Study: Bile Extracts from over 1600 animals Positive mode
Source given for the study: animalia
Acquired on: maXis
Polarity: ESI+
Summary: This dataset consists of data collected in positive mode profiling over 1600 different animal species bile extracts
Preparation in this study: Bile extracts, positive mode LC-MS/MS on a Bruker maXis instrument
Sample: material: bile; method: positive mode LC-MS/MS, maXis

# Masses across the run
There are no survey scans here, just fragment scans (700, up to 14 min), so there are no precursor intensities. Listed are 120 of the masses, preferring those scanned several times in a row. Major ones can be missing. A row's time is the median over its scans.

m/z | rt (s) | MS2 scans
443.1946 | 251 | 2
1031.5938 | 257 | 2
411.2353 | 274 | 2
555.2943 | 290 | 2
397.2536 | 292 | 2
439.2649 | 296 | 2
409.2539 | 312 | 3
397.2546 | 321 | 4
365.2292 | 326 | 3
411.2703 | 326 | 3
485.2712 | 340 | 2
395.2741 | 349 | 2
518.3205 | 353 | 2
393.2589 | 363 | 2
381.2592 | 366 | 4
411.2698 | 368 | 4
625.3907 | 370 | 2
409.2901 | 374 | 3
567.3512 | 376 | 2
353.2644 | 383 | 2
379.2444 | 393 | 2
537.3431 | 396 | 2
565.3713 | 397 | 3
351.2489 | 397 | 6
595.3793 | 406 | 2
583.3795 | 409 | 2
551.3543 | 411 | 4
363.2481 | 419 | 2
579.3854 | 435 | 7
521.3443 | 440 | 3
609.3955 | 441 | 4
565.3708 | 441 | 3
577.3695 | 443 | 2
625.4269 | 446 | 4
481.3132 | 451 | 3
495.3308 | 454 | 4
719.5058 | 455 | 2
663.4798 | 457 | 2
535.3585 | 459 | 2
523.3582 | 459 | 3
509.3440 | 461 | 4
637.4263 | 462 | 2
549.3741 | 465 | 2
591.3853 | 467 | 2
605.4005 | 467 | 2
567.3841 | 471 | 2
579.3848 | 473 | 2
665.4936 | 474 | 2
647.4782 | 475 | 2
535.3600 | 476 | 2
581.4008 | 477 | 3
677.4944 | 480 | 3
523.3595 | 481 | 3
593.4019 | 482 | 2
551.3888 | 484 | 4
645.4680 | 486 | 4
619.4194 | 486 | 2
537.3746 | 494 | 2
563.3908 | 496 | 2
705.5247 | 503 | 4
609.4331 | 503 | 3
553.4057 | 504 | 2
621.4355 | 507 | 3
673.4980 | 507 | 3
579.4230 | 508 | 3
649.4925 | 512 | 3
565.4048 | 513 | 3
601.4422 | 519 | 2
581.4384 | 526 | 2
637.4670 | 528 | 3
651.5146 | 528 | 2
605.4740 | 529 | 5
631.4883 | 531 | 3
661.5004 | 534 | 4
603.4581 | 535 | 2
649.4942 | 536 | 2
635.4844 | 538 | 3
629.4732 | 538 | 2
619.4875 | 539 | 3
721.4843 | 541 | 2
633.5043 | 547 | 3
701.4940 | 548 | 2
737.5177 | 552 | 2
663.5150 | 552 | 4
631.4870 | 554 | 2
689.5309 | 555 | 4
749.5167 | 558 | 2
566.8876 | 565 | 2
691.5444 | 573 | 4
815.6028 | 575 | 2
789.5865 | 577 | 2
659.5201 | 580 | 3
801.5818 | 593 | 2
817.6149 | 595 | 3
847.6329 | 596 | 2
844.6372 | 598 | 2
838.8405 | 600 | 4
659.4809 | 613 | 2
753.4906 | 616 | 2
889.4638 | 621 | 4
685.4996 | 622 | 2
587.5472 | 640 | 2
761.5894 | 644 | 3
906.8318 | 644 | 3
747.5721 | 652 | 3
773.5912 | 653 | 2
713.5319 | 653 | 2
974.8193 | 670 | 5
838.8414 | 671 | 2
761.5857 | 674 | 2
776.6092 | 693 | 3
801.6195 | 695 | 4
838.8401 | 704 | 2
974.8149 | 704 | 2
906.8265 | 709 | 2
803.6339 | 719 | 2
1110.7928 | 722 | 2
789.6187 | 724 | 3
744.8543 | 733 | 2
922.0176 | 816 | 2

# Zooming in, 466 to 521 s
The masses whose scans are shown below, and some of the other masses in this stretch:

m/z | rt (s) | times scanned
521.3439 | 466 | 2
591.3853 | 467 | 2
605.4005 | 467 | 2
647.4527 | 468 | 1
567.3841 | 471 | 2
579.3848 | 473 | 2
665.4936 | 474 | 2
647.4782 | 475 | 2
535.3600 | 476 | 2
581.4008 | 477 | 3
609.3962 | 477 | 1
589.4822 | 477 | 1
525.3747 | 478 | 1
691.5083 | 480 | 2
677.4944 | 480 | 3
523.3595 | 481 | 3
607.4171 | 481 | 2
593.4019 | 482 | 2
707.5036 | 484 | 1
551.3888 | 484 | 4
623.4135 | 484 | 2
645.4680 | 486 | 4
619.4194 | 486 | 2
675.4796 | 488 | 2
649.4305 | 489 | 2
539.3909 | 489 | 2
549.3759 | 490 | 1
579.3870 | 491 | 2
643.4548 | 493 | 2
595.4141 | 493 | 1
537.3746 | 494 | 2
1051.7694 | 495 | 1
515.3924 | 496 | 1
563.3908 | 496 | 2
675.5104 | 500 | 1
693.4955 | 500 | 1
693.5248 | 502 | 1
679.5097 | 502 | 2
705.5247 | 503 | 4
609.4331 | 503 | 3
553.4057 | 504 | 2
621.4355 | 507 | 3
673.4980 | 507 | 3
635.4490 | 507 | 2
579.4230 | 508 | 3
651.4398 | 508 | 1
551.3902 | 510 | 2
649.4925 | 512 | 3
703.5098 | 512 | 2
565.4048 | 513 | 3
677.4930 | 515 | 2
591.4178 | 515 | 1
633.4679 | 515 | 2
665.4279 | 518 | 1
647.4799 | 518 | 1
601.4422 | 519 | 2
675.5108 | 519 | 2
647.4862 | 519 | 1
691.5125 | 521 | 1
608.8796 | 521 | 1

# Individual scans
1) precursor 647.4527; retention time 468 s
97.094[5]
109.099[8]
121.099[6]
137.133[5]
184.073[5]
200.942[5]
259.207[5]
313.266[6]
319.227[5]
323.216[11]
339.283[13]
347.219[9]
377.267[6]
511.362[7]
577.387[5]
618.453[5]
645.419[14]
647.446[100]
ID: Low-mass fragments fit 137.133 C10H17+. No confident formula. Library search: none.

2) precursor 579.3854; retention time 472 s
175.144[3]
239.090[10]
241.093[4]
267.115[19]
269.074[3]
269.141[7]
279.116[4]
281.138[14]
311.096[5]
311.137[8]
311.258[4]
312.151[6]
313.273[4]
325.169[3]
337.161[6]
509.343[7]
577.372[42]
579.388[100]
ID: Ion C33H55O8+, likely [M+H]+ of C33H54O8; structure open. This ion alone may not settle the call. (p = 0.73).
Annotated peaks: 239.090: C12H15O5+; 241.093: C8H17O8+; 267.115: C21H15+; 279.116: C22H15+; 281.138: C15H21O5+; 311.258: C19H35O3+; 313.273: C19H37O3+; 337.161: C18H25O6+; 509.343: C29H49O7+ (C4H6O lost); 579.388: C33H55O8+ precursor

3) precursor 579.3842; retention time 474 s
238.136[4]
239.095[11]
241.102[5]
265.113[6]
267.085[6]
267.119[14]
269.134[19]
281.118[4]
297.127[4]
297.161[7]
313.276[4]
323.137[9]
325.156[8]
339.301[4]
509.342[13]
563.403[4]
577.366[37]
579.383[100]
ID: Ion formula probably C33H55O8+. This ion alone may not settle the call. (p = 0.76).
Annotated peaks: 241.102: C19H13+; 267.085: C13H15O6+; 267.119: C21H15+; 269.134: C21H17+; 281.118: C18H17O3+; 297.127: C22H17O+; 297.161: C23H21+; 313.276: C19H37O3+; 339.301: C25H39+; 509.342: C29H49O7+ (C4H6O lost); 579.383: C33H55O8+ precursor

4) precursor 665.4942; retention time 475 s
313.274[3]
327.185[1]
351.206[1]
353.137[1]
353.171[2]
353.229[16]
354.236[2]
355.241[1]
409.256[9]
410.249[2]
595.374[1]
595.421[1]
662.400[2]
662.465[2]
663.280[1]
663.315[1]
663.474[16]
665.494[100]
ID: Ion formula probably C37H70NaO8+.
Annotated peaks: 313.274: C19H37O3+; 409.256: C21H38NaO6+; 595.421: C32H60NaO8+ (C5H10 lost); 665.494: C37H70NaO8+ precursor

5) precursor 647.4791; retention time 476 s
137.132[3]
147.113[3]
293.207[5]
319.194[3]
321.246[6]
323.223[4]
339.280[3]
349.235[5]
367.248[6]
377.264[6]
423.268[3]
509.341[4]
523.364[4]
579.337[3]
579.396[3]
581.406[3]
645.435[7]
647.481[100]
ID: Ion formula probably C37H68NaO7+. This ion alone may not settle the call.

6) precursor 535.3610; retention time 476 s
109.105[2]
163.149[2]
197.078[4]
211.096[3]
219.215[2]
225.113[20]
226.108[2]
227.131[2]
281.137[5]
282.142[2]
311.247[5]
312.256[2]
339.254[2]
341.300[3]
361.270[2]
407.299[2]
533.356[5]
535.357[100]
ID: Low-mass fragments fit 163.149 C12H19+. No confident formula. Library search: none.

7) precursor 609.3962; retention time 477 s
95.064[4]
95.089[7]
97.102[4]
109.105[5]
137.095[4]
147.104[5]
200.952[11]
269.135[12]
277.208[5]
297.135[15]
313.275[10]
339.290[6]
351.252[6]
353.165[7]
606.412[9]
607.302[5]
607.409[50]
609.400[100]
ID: Ion formula probably C30H59NO9P+. What was isolated is the M+1 isotope of that ion.

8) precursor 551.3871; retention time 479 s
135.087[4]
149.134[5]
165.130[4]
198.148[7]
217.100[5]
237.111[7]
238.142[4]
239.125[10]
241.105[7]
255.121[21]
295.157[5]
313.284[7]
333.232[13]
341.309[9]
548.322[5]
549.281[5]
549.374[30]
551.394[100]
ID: Ion formula probably C30H56NaO7+. This scan alone may not settle the call.

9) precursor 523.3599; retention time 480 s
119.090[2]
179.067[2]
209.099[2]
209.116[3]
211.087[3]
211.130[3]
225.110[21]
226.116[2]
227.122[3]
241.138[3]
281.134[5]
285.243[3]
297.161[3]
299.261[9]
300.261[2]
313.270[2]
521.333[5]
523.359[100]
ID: Ion formula probably C28H52NaO7+.
Annotated peaks: 179.067: C8H12NaO3+; 211.130: C10H20NaO3+; 285.243: C17H33O3+; 523.359: C28H52NaO7+ precursor

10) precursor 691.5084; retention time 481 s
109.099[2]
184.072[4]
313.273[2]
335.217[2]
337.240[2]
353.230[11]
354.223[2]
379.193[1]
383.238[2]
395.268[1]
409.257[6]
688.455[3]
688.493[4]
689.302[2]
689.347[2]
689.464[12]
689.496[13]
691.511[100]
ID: Ion formula probably C39H72NaO8+. This scan alone may not settle the call.

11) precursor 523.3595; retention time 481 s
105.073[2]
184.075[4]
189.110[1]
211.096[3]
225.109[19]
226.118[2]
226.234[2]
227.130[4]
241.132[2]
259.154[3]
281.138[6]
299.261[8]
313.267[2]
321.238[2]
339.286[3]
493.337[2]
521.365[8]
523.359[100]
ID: Ion formula probably C28H52NaO7+.
Annotated peaks: 189.110: C9H17O4+; 211.096: C11H15O4+; 225.109: C10H18NaO4+; 259.154: C13H23O5+; 321.238: C18H34NaO3+; 523.359: C28H52NaO7+ precursor

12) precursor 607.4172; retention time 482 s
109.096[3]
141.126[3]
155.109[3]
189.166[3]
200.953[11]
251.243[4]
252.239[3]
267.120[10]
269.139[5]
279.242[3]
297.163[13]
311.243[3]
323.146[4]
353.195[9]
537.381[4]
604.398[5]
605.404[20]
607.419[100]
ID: Ion formula probably C35H59O8+. This scan alone may not settle the call.

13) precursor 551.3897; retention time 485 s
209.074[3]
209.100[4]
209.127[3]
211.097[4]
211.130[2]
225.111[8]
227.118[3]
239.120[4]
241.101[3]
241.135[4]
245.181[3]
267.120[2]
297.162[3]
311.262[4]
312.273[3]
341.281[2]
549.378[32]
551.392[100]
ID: Ion formula probably C30H56NaO7+. This scan alone may not settle the call.

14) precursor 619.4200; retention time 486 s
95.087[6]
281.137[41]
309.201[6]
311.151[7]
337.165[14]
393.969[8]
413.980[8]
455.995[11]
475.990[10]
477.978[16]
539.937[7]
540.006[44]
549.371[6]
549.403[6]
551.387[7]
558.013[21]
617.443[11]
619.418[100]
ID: No confident formula. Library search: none.

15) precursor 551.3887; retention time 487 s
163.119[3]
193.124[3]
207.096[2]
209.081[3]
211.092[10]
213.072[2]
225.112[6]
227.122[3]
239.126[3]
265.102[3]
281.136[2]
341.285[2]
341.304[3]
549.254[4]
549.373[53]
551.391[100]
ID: Ion formula probably C30H56NaO7+. This scan alone may not settle the call.

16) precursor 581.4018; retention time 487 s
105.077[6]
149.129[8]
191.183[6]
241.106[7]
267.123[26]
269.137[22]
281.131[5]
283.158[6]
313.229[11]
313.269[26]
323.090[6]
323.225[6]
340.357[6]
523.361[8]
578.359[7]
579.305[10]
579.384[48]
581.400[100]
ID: No confident formula. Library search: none.

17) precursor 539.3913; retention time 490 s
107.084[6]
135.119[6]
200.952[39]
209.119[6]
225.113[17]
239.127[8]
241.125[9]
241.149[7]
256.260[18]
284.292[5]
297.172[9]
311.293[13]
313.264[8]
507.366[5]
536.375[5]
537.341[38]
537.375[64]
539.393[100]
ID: Ion formula probably C31H55O7+. This ion alone may not settle the call.

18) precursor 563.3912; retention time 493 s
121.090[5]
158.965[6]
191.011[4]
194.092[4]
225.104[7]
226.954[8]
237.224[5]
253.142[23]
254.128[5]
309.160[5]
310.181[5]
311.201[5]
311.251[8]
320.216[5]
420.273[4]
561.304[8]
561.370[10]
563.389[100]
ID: Ion formula probably C31H56NaO7+. This scan alone may not settle the call.

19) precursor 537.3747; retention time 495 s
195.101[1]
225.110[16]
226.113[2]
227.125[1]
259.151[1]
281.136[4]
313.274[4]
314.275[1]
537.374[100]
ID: Ion formula probably C29H54NaO7+.
Annotated peaks: 195.101: C11H15O3+; 227.125: C10H20NaO4+; 259.151: C11H24NaO5+; 313.274: C19H37O3+; 537.374: C29H54NaO7+ precursor

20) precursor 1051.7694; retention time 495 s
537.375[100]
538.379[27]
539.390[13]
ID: The ion is C58H108NaO14+. This ion alone may not settle the call. Much of the strong signal is not assigned to this ion.

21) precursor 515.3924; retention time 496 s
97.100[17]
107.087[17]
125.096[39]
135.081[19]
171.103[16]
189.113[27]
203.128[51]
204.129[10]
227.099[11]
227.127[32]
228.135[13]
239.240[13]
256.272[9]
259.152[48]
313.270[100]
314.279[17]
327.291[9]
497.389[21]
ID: Ion C29H55O7+, likely [M+H]+ of C29H54O7; structure open. (p = 0.94). Class: Glycerolipids.
Annotated peaks: 97.100: C7H13+; 107.087: C8H11+; 125.096: C8H13O+; 135.081: C9H11O+; 171.103: C9H15O3+; 189.113: C9H17O4+; 203.128: C10H19O4+; 227.127: C12H19O4+; 259.152: C13H23O5+; 327.291: C20H39O3+
Possible structures for C29H54O7 [M+H]+ (probability): CCCCCCCCCCCCCCCC(=O)OCC(CO)OC(=O)CCCCCCCC(=O)OC (in silico), p=0.09; CCCCCCCCCCCCCCCC(=O)OC(CO)COC(=O)CCCCCCCC(=O)OC (in silico), p=0.07; none of these, p=0.84

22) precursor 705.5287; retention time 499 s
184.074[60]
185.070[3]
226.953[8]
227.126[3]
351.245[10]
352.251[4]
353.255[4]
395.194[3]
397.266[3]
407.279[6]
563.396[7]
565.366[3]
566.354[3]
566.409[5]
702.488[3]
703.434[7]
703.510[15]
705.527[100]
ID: Ion formula probably C39H75N2NaO5P+. This ion alone may not settle the call. (p = 0.65).
Annotated peaks: 395.194: C19H33NaO5P+; 563.396: C30H57N2NaO4P+; 705.527: C39H75N2NaO5P+ precursor

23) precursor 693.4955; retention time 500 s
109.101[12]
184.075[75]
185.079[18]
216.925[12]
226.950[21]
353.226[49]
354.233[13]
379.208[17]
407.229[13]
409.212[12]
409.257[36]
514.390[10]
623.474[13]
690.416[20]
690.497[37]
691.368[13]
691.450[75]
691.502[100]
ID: Low-mass fragments fit 109.101 C8H13+. No confident formula. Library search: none.

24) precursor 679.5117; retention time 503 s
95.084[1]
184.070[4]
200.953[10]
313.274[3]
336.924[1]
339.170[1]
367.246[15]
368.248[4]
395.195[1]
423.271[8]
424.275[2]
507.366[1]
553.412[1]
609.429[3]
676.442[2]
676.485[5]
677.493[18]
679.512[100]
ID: Ion formula probably C37H73N2NaO5P+. This ion alone may not settle the call.

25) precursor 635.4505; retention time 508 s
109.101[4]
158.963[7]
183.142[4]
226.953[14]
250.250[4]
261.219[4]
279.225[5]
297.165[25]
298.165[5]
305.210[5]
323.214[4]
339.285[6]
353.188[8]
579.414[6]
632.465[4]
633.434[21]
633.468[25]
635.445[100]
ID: Low-mass fragments fit 109.101 C8H13+. No confident formula. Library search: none.

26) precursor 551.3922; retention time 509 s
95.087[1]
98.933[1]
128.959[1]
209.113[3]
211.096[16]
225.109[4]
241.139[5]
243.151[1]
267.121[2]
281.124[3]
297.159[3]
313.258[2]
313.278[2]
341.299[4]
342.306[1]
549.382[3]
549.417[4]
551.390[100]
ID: Ion formula probably C30H56NaO7+. This ion alone may not settle the call. (p = 0.66).
Annotated peaks: 209.113: C10H18NaO3+; 225.109: C10H18NaO4+; 241.139: C11H22NaO4+; 551.390: C30H56NaO7+ precursor

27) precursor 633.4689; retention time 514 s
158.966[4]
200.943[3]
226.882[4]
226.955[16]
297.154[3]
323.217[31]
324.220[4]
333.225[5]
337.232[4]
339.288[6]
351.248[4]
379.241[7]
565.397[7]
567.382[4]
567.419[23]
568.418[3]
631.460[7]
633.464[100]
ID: No confident formula. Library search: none.

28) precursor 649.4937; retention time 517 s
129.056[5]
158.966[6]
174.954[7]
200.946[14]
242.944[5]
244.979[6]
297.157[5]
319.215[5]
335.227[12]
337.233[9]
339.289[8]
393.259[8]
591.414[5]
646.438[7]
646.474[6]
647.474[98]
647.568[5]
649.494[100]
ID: Ion formula probably C37H68NaO7+. What was isolated is the M+2 isotope of that ion.

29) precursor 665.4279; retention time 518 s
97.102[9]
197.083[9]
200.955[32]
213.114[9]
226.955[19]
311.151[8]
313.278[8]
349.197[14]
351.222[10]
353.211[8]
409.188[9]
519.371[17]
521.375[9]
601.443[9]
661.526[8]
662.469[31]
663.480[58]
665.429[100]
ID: Losses from the precursor: C6H10O4 to 519.371. Low-mass fragments fit 97.102 C7H13+. No confident formula. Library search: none.

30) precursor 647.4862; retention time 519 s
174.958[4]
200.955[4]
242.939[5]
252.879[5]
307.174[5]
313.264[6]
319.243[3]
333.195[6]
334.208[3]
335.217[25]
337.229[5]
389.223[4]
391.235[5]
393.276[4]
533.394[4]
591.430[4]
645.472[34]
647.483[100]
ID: The ion is C37H68NaO7+. This scan alone may not settle the call.

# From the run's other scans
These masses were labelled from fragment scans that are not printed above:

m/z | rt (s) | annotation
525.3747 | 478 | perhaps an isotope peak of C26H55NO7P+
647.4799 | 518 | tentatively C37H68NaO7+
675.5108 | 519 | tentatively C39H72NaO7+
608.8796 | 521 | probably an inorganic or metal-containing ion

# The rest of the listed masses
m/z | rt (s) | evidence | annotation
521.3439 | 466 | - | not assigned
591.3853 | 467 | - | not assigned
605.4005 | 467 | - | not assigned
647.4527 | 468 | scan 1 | not assigned
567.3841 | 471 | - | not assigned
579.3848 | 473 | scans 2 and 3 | probably C33H54O8 [M+H]+
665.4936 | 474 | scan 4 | tentatively C37H70NaO8+
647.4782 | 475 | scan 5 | tentatively C37H68NaO7+
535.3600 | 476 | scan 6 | not assigned
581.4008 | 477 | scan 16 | not assigned
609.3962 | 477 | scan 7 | perhaps an isotope peak of C30H59NO9P+
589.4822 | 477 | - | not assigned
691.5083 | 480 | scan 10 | tentatively C39H72NaO8+
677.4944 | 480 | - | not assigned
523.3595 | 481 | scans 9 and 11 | tentatively C28H52NaO7+
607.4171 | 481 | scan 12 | tentatively C35H59O8+
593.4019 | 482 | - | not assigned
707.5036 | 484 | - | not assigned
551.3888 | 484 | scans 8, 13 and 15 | tentatively C30H56NaO7+
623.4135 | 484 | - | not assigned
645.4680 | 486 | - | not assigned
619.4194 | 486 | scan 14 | not assigned
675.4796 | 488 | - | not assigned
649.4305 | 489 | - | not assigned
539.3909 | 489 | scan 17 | tentatively C31H55O7+
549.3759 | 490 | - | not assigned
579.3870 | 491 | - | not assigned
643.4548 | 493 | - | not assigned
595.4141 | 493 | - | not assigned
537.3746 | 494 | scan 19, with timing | probably [M+Na]+ of the molecule that gives 515.3924 (C29H54O7)
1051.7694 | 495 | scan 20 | probably C58H108NaO14+ (the spectrum may be mixed)
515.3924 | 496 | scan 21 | probably C29H54O7 [M+H]+
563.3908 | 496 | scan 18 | tentatively C31H56NaO7+
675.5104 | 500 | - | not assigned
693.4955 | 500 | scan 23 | not assigned
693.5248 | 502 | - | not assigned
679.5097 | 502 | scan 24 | tentatively C37H73N2NaO5P+
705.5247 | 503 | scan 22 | tentatively C39H75N2NaO5P+
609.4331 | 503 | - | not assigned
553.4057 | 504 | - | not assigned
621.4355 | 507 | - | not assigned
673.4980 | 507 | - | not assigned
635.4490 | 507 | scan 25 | not assigned
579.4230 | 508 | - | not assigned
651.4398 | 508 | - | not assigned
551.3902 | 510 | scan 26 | tentatively C30H56NaO7+
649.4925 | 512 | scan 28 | perhaps an isotope peak of C37H68NaO7+
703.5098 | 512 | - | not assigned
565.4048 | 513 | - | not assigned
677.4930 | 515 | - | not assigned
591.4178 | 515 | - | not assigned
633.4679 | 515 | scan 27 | not assigned
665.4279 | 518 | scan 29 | not assigned
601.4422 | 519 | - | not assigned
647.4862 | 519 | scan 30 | probably C37H68NaO7+
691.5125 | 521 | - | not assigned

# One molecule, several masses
- At 496 s, 2 masses probably come from one molecule, C29H54O7: 515.3924 [M+H]+ and 537.3746 [M+Na]+.